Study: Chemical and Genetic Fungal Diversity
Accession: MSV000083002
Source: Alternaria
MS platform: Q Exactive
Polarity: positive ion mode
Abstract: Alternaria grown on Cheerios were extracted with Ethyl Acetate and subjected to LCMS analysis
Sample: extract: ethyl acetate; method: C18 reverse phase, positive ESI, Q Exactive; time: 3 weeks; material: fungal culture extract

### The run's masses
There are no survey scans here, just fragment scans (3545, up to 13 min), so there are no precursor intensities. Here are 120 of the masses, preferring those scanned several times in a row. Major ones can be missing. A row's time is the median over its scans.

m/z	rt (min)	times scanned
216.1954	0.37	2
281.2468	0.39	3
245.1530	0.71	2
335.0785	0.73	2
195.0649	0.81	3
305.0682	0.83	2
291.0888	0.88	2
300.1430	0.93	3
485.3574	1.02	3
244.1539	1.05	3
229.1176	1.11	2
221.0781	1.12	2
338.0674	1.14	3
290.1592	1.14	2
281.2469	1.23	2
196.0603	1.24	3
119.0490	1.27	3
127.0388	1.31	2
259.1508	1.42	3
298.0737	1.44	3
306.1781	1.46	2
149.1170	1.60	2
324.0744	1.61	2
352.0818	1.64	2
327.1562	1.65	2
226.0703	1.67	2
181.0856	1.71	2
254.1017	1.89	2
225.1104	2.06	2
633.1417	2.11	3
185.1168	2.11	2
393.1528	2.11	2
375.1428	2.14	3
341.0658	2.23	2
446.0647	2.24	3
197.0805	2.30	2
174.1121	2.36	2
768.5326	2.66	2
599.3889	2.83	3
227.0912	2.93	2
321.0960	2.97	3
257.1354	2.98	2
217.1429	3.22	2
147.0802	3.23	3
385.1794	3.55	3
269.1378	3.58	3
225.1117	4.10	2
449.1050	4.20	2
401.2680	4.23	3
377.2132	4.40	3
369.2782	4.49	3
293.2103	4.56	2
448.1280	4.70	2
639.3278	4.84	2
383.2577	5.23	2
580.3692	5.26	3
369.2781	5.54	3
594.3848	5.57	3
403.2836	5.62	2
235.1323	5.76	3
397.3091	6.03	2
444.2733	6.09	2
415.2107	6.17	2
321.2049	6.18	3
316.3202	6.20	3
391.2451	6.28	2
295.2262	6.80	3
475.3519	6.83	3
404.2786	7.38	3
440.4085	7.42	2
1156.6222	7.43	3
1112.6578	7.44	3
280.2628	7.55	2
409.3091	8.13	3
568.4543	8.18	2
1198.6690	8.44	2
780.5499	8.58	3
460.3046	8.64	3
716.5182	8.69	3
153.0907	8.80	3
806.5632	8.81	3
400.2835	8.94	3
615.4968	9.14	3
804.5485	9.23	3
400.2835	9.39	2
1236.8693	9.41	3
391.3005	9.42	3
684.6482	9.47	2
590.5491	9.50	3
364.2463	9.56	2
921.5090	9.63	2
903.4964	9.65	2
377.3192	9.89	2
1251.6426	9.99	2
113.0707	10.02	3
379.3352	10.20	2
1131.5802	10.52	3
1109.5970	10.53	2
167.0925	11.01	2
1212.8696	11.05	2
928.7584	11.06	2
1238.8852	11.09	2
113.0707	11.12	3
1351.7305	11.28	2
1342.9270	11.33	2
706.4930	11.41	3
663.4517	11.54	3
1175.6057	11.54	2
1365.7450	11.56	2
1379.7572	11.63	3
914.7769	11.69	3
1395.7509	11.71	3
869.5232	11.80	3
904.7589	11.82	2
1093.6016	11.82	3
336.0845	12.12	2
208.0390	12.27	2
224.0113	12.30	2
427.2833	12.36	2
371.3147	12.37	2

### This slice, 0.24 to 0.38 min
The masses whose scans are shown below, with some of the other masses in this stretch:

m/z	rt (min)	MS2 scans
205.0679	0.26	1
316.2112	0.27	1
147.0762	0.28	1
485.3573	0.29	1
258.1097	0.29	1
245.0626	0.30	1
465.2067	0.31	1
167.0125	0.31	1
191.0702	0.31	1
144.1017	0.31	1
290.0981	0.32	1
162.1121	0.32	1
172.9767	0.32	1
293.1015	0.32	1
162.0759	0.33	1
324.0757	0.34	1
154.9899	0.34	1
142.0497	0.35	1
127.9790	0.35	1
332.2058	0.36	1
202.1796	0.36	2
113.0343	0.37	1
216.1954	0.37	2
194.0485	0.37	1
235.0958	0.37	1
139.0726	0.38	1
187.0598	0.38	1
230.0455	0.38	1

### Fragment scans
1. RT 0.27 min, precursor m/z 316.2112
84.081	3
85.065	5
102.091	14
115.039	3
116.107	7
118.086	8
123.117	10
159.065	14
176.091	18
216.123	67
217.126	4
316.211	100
[M+H]+ of C16H29NO5; best candidate, uncertain: COC(=O)CCC(=O)OCCN1C(C)(C)CC(O)CC1(C)C. Estimated probability 0.64.
Annotated peaks: 84.081 = C5H10N+; 85.065 = C5H9O+; 102.091 = C5H12NO+; 115.039 = C5H7O3+; 116.107 = C6H14NO+; 118.086 = C5H12NO2+; 123.117 = C9H15+; 159.065 = C7H11O4+; 176.091 = C7H14NO4+; 216.123 = C10H18NO4+; 316.211 = C16H30NO5+ precursor
Possible structures for C16H29NO5 [M+H]+ (probability): COC(=O)CCC(=O)OCCN1C(C)(C)CC(O)CC1(C)C: 64%; C=C(CC(=O)OC)OOCCN1C(C)(C)CC(O)CC1(C)C: 6%; COC(=O)CCC(=O)OCCN1C(C)(C)CCC(O)C1(C)C: 3%; not listed: 27%

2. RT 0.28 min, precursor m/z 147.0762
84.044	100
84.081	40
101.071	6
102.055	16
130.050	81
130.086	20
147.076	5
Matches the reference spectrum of Glutamine. Formula C5H10N2O3, ion [M+H]+, structure N=C(O)CCC(N)C(=O)O. Compound class: Organic acids and derivatives > Carboxylic acids and derivatives.
Annotated peaks: 84.044 = C4H6NO+ (CH5NO2 lost); 101.071 = C4H9N2O+ (CH2O2 lost); 102.055 = C4H8NO2+ (CH3NO lost); 130.050 = C5H8NO3+ (NH3 lost); 147.076 = C5H11N2O3+ precursor

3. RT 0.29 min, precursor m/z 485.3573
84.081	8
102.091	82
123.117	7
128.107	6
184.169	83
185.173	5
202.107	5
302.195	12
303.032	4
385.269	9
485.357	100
C26H49N2O6+; most likely C26H48N2O6 as [M+H]+. No structure assigned. Estimated probability 0.99.
Annotated peaks: 84.081 = C5H10N+; 102.091 = C5H12NO+; 123.117 = C9H15+; 128.107 = C7H14NO+; 184.169 = C11H22NO+; 202.107 = C9H16NO4+; 302.195 = C15H28NO5+; 385.269 = C20H37N2O5+; 485.357 = C26H49N2O6+ precursor
Possible structures for C26H48N2O6 [M+H]+ (probability): CC1(C)CC(OC(=O)CCC(=O)OC2CC(C)(C)N(CCO)C(C)(C)C2)CC(C)(C)N1CCO: 31%; CC1(C)CC(O)CC(C)(C)N1CCOC(=O)CCC(=O)OCCN1C(C)(C)CC(O)CC1(C)C (in silico): 5%; CCON1C(C)(C)CC(OC(=O)CCC(=O)OC2CC(C)(C)N(OCC)C(C)(C)C2)CC1(C)C: 4%; CC(O)N1C(C)(C)CC(OC(=O)CCC(=O)OC2CC(C)(C)N(C(C)O)C(C)(C)C2)CC1(C)C: 3%; not listed: 57%

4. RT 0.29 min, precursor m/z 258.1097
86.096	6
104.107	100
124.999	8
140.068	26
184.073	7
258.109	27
[M]+ of Glycero-3-phosphocholine (C8H21NO6P); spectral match. C[N+](C)(C)CCOP(=O)(O)OCC(O)CO. Class: Lipids and lipid-like molecules > Glycerophospholipids.
Annotated peaks: 86.096 = C5H12N+; 104.107 = C5H14NO+; 124.999 = C2H6O4P+; 184.073 = C5H15NO4P+ (C3H6O2 lost); 258.109 = C8H21NO6P+ precursor

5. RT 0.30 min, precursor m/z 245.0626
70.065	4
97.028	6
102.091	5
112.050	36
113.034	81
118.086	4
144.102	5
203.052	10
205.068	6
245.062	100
Ion formula probably C8H14NaO7+. Another ion of the same compound would help confirm this.

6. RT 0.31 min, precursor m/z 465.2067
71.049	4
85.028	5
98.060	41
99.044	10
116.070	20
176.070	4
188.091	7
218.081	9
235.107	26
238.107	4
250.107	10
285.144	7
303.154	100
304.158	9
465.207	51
[M+H]+ of C19H32N2O11; a weak lead is COC1=C(NC(CCC(N)=O)COC2OC(CO)C(O)C(O)C2O)CC(O)(CO)CC1=O or something close to it. Estimated probability 0.52.
Annotated peaks: 71.049 = C4H7O+; 85.028 = C4H5O2+; 98.060 = C5H8NO+; 99.044 = C5H7O2+; 116.070 = C5H10NO2+; 176.070 = C10H10NO2+; 188.091 = C8H14NO4+; 218.081 = C12H12NO3+; 235.107 = C12H15N2O3+; 238.107 = C12H16NO4+; 250.107 = C13H16NO4+; 285.144 = C13H21N2O5+; 303.154 = C13H23N2O6+; 465.207 = C19H33N2O11+ precursor
Possible structures for C19H32N2O11 [M+H]+ (probability): COC1=C(NC(CCC(N)=O)COC2OC(CO)C(O)C(O)C2O)CC(O)(CO)CC1=O: 26%; COC1=C(NC(CCC(N)=O)COC2C(CO)OC(O)C(O)C2O)CC(O)(CO)CC1=O: 13%; not listed: 61%

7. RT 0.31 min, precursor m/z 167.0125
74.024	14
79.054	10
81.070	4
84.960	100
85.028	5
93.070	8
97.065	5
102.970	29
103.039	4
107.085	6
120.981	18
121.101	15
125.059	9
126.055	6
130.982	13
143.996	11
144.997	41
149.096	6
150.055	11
Reads as inorganic or metal-containing ion. A better scan would help confirm this. Estimated probability 0.78.

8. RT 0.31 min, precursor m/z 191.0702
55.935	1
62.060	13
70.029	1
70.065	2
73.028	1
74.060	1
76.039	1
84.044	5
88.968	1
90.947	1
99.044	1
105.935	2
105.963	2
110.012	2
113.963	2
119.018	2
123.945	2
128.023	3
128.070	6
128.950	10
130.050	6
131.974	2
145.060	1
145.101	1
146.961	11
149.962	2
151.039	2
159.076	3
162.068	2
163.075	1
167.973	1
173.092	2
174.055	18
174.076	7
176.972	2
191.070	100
Ion formula probably C11H11O3+. A better scan would help confirm this.

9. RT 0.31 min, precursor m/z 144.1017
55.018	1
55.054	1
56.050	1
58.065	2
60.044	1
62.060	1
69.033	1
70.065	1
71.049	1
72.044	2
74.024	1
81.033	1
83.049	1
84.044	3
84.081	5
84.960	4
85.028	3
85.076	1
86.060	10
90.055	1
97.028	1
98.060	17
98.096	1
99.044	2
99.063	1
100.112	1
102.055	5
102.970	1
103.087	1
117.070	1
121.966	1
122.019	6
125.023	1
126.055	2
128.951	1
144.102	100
Ion formula probably C7H14NO2+. Estimated probability 0.81.
Annotated peaks: 55.018 = C3H3O+ (C4H11NO lost); 55.054 = C4H7+ (C3H7NO2 lost); 56.050 = C3H6N+ (C4H8O2 lost); 58.065 = C3H8N+ (C4H6O2 lost); 60.044 = C2H6NO+ (C5H8O lost); 62.060 = C2H8NO+ (C5H6O lost); 69.033 = C4H5O+ (C3H9NO lost); 70.065 = C4H8N+ (C3H6O2 lost); 71.049 = C4H7O+ (C3H7NO lost); 72.044 = C3H6NO+ (C4H8O lost); 74.024 = C2H4NO2+ (C5H10 lost); 81.033 = C5H5O+; 83.049 = C5H7O+ (C2H7NO lost); 84.044 = C4H6NO+ (C3H8O lost); 84.081 = C5H10N+ (C2H4O2 lost); 85.028 = C4H5O2+ (C3H9N lost); 86.060 = C4H8NO+ (C3H6O lost); 90.055 = C3H8NO2+ (C4H6 lost); 98.060 = C5H8NO+ (C2H6O lost); 98.096 = C6H12N+ (CH2O2 lost); 99.044 = C5H7O2+ (C2H7N lost); 100.112 = C6H14N+ (CO2 lost); 102.055 = C4H8NO2+ (C3H6 lost); 144.102 = C7H14NO2+ precursor

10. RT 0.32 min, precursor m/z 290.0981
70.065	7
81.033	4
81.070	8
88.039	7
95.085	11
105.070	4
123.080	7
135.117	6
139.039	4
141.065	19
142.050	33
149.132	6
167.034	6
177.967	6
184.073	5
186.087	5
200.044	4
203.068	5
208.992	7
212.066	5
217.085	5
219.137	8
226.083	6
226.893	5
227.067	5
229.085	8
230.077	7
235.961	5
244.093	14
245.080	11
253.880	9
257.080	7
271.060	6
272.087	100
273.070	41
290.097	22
Composition C10H16N3O7+; not identified further. Estimated probability 0.98.
Annotated peaks: 70.065 = C4H8N+; 81.033 = C5H5O+; 81.070 = C6H9+; 88.039 = C3H6NO2+; 95.085 = C7H11+; 105.070 = C8H9+; 123.080 = C8H11O+; 139.039 = C7H7O3+; 141.065 = C6H9N2O2+; 142.050 = C6H8NO3+; 167.034 = C8H7O4+; 186.087 = C7H12N3O3+; 200.044 = C10H6N3O2+; 212.066 = C8H10N3O4+ (C2H6O3 lost); 226.083 = C9H12N3O4+ (CH2O2 + H2O lost); 230.077 = C8H12N3O5+ (C2H4O2 lost); 244.093 = C9H14N3O5+ (CH2O2 lost); 272.087 = C10H14N3O6+ (H2O lost); 273.070 = C10H13N2O7+ (NH3 lost); 290.097 = C10H16N3O7+ precursor

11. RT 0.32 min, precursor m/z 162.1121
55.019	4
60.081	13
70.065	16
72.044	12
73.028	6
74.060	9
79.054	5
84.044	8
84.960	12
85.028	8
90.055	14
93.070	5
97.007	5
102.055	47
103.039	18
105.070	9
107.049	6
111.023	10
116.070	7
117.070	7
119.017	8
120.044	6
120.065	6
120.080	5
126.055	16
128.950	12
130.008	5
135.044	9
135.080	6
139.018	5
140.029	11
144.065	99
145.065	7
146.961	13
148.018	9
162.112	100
Composition C7H16NO3+; not identified further.

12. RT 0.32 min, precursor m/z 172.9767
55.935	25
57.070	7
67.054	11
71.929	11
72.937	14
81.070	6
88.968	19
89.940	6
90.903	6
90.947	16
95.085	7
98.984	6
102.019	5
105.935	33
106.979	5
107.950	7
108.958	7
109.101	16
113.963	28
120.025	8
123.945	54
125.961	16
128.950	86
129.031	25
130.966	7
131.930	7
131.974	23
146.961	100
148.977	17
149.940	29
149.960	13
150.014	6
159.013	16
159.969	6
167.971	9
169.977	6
Reads as inorganic or metal-containing ion. Estimated probability 0.80.

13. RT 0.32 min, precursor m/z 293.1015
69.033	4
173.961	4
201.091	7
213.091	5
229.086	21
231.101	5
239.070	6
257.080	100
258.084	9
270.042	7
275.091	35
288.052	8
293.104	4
Tentative: Altenuene (C15H16O6, [M+H]+), COc1cc(O)c2c(c1)C1=CC(O)C(O)CC1(C)OC2=O, or a close isomer. Belongs to Benzopyrans.
Annotated peaks: 201.091 = C13H13O2+ (C2H4O4 lost); 213.091 = C14H13O2+ (CH4O4 lost); 229.086 = C14H13O3+ (CH2O2 + H2O lost); 231.101 = C14H15O3+ (CH2O3 lost); 239.070 = C15H11O3+ (3 H2O lost); 257.080 = C15H13O4+ (2 H2O lost); 275.091 = C15H15O5+ (H2O lost); 293.104 = C15H17O6+ precursor

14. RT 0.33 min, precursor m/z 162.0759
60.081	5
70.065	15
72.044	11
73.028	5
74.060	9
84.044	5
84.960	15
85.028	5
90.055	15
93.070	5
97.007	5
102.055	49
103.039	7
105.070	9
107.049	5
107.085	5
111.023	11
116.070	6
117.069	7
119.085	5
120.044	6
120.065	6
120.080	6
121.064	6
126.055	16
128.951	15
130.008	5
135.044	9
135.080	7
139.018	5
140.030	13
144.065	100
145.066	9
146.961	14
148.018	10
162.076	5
C6H12NO4+; most likely C6H11NO4 as [M+H]+. No structure assigned. Estimated probability 0.91.
Annotated peaks: 60.081 = C3H10N+; 70.065 = C4H8N+ (C2H4O4 lost); 72.044 = C3H6NO+ (C3H6O3 lost); 73.028 = C3H5O2+ (C3H7NO2 lost); 74.060 = C3H8NO+ (C3H4O3 lost); 84.044 = C4H6NO+ (C2H6O3 lost); 85.028 = C4H5O2+ (C2H7NO2 lost); 90.055 = C3H8NO2+ (C3H4O2 lost); 102.055 = C4H8NO2+ (C2H4O2 lost); 103.039 = C4H7O3+ (C2H5NO lost); 116.070 = C5H10NO2+ (CH2O2 lost); 120.065 = C4H10NO3+ (C2H2O lost); 126.055 = C6H8NO2+ (2 H2O lost); 144.065 = C6H10NO3+ (H2O lost); 162.076 = C6H12NO4+ precursor

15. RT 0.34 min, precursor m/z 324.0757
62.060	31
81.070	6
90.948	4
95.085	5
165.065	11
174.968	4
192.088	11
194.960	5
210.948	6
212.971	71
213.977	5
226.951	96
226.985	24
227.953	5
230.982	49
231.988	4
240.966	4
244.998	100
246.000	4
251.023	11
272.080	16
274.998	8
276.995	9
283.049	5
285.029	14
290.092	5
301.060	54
Reads as metal adduct ion. Estimated probability 0.53.

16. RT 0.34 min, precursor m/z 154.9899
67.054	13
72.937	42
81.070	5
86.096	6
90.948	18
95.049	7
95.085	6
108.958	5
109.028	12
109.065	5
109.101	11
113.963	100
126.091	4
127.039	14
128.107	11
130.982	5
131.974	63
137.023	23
Reads as iron adduct ion (FeC4H7N2O+). Estimated probability 0.93.

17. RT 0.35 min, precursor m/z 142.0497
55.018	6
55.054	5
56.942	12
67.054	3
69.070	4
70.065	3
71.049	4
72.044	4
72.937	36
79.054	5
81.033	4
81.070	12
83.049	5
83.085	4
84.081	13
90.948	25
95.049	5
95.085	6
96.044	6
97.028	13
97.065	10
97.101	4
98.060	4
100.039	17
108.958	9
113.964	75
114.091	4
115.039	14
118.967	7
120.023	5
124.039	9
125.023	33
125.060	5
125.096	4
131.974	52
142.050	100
Composition C6H8NO3+; not identified further. A better scan would help confirm this.

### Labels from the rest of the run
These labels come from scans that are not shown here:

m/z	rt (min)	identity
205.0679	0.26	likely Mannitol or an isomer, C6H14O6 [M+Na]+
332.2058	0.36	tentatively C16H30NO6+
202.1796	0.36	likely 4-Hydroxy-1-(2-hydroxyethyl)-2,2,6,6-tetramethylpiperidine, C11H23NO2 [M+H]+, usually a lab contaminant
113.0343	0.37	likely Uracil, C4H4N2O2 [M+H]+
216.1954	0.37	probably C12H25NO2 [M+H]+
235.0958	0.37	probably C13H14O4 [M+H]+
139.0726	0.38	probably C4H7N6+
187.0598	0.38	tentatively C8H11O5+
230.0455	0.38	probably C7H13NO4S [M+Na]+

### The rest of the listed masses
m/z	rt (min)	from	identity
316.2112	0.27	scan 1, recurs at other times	tentatively COC(=O)CCC(=O)OCCN1C(C)(C)CC(O)CC1(C)C, C16H29NO5 [M+H]+, usually a lab contaminant (perhaps background, or a peak's tail)
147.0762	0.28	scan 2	putatively Glutamine, C5H10N2O3 [M+H]+
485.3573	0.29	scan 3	probably C26H48N2O6 [M+H]+
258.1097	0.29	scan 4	putatively Glycero-3-phosphocholine, C8H21NO6P [M]+
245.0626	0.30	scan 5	tentatively C8H14NaO7+
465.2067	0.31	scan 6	tentatively COC1=C(NC(CCC(N)=O)COC2OC(CO)C(O)C(O)C2O)CC(O)(CO)CC1=O or an isomer, C19H32N2O11 [M+H]+
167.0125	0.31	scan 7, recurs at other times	probably an inorganic or metal-containing ion (perhaps background, or a peak's tail)
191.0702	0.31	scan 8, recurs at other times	tentatively C11H11O3+ (perhaps background, or a peak's tail)
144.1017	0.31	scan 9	tentatively C7H14NO2+
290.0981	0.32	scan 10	C10H16N3O7+
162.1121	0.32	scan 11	probably C7H16NO3+
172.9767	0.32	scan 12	probably an inorganic or metal-containing ion
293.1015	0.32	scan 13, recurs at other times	tentatively Altenuene or an isomer, C15H16O6 [M+H]+ (perhaps background, or a peak's tail)
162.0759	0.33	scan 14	probably C6H11NO4 [M+H]+
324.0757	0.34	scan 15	probably a metal adduct ion
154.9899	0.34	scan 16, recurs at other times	probably an iron adduct ion (perhaps background, or a peak's tail)
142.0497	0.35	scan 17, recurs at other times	probably C6H8NO3+ (perhaps background, or a peak's tail)
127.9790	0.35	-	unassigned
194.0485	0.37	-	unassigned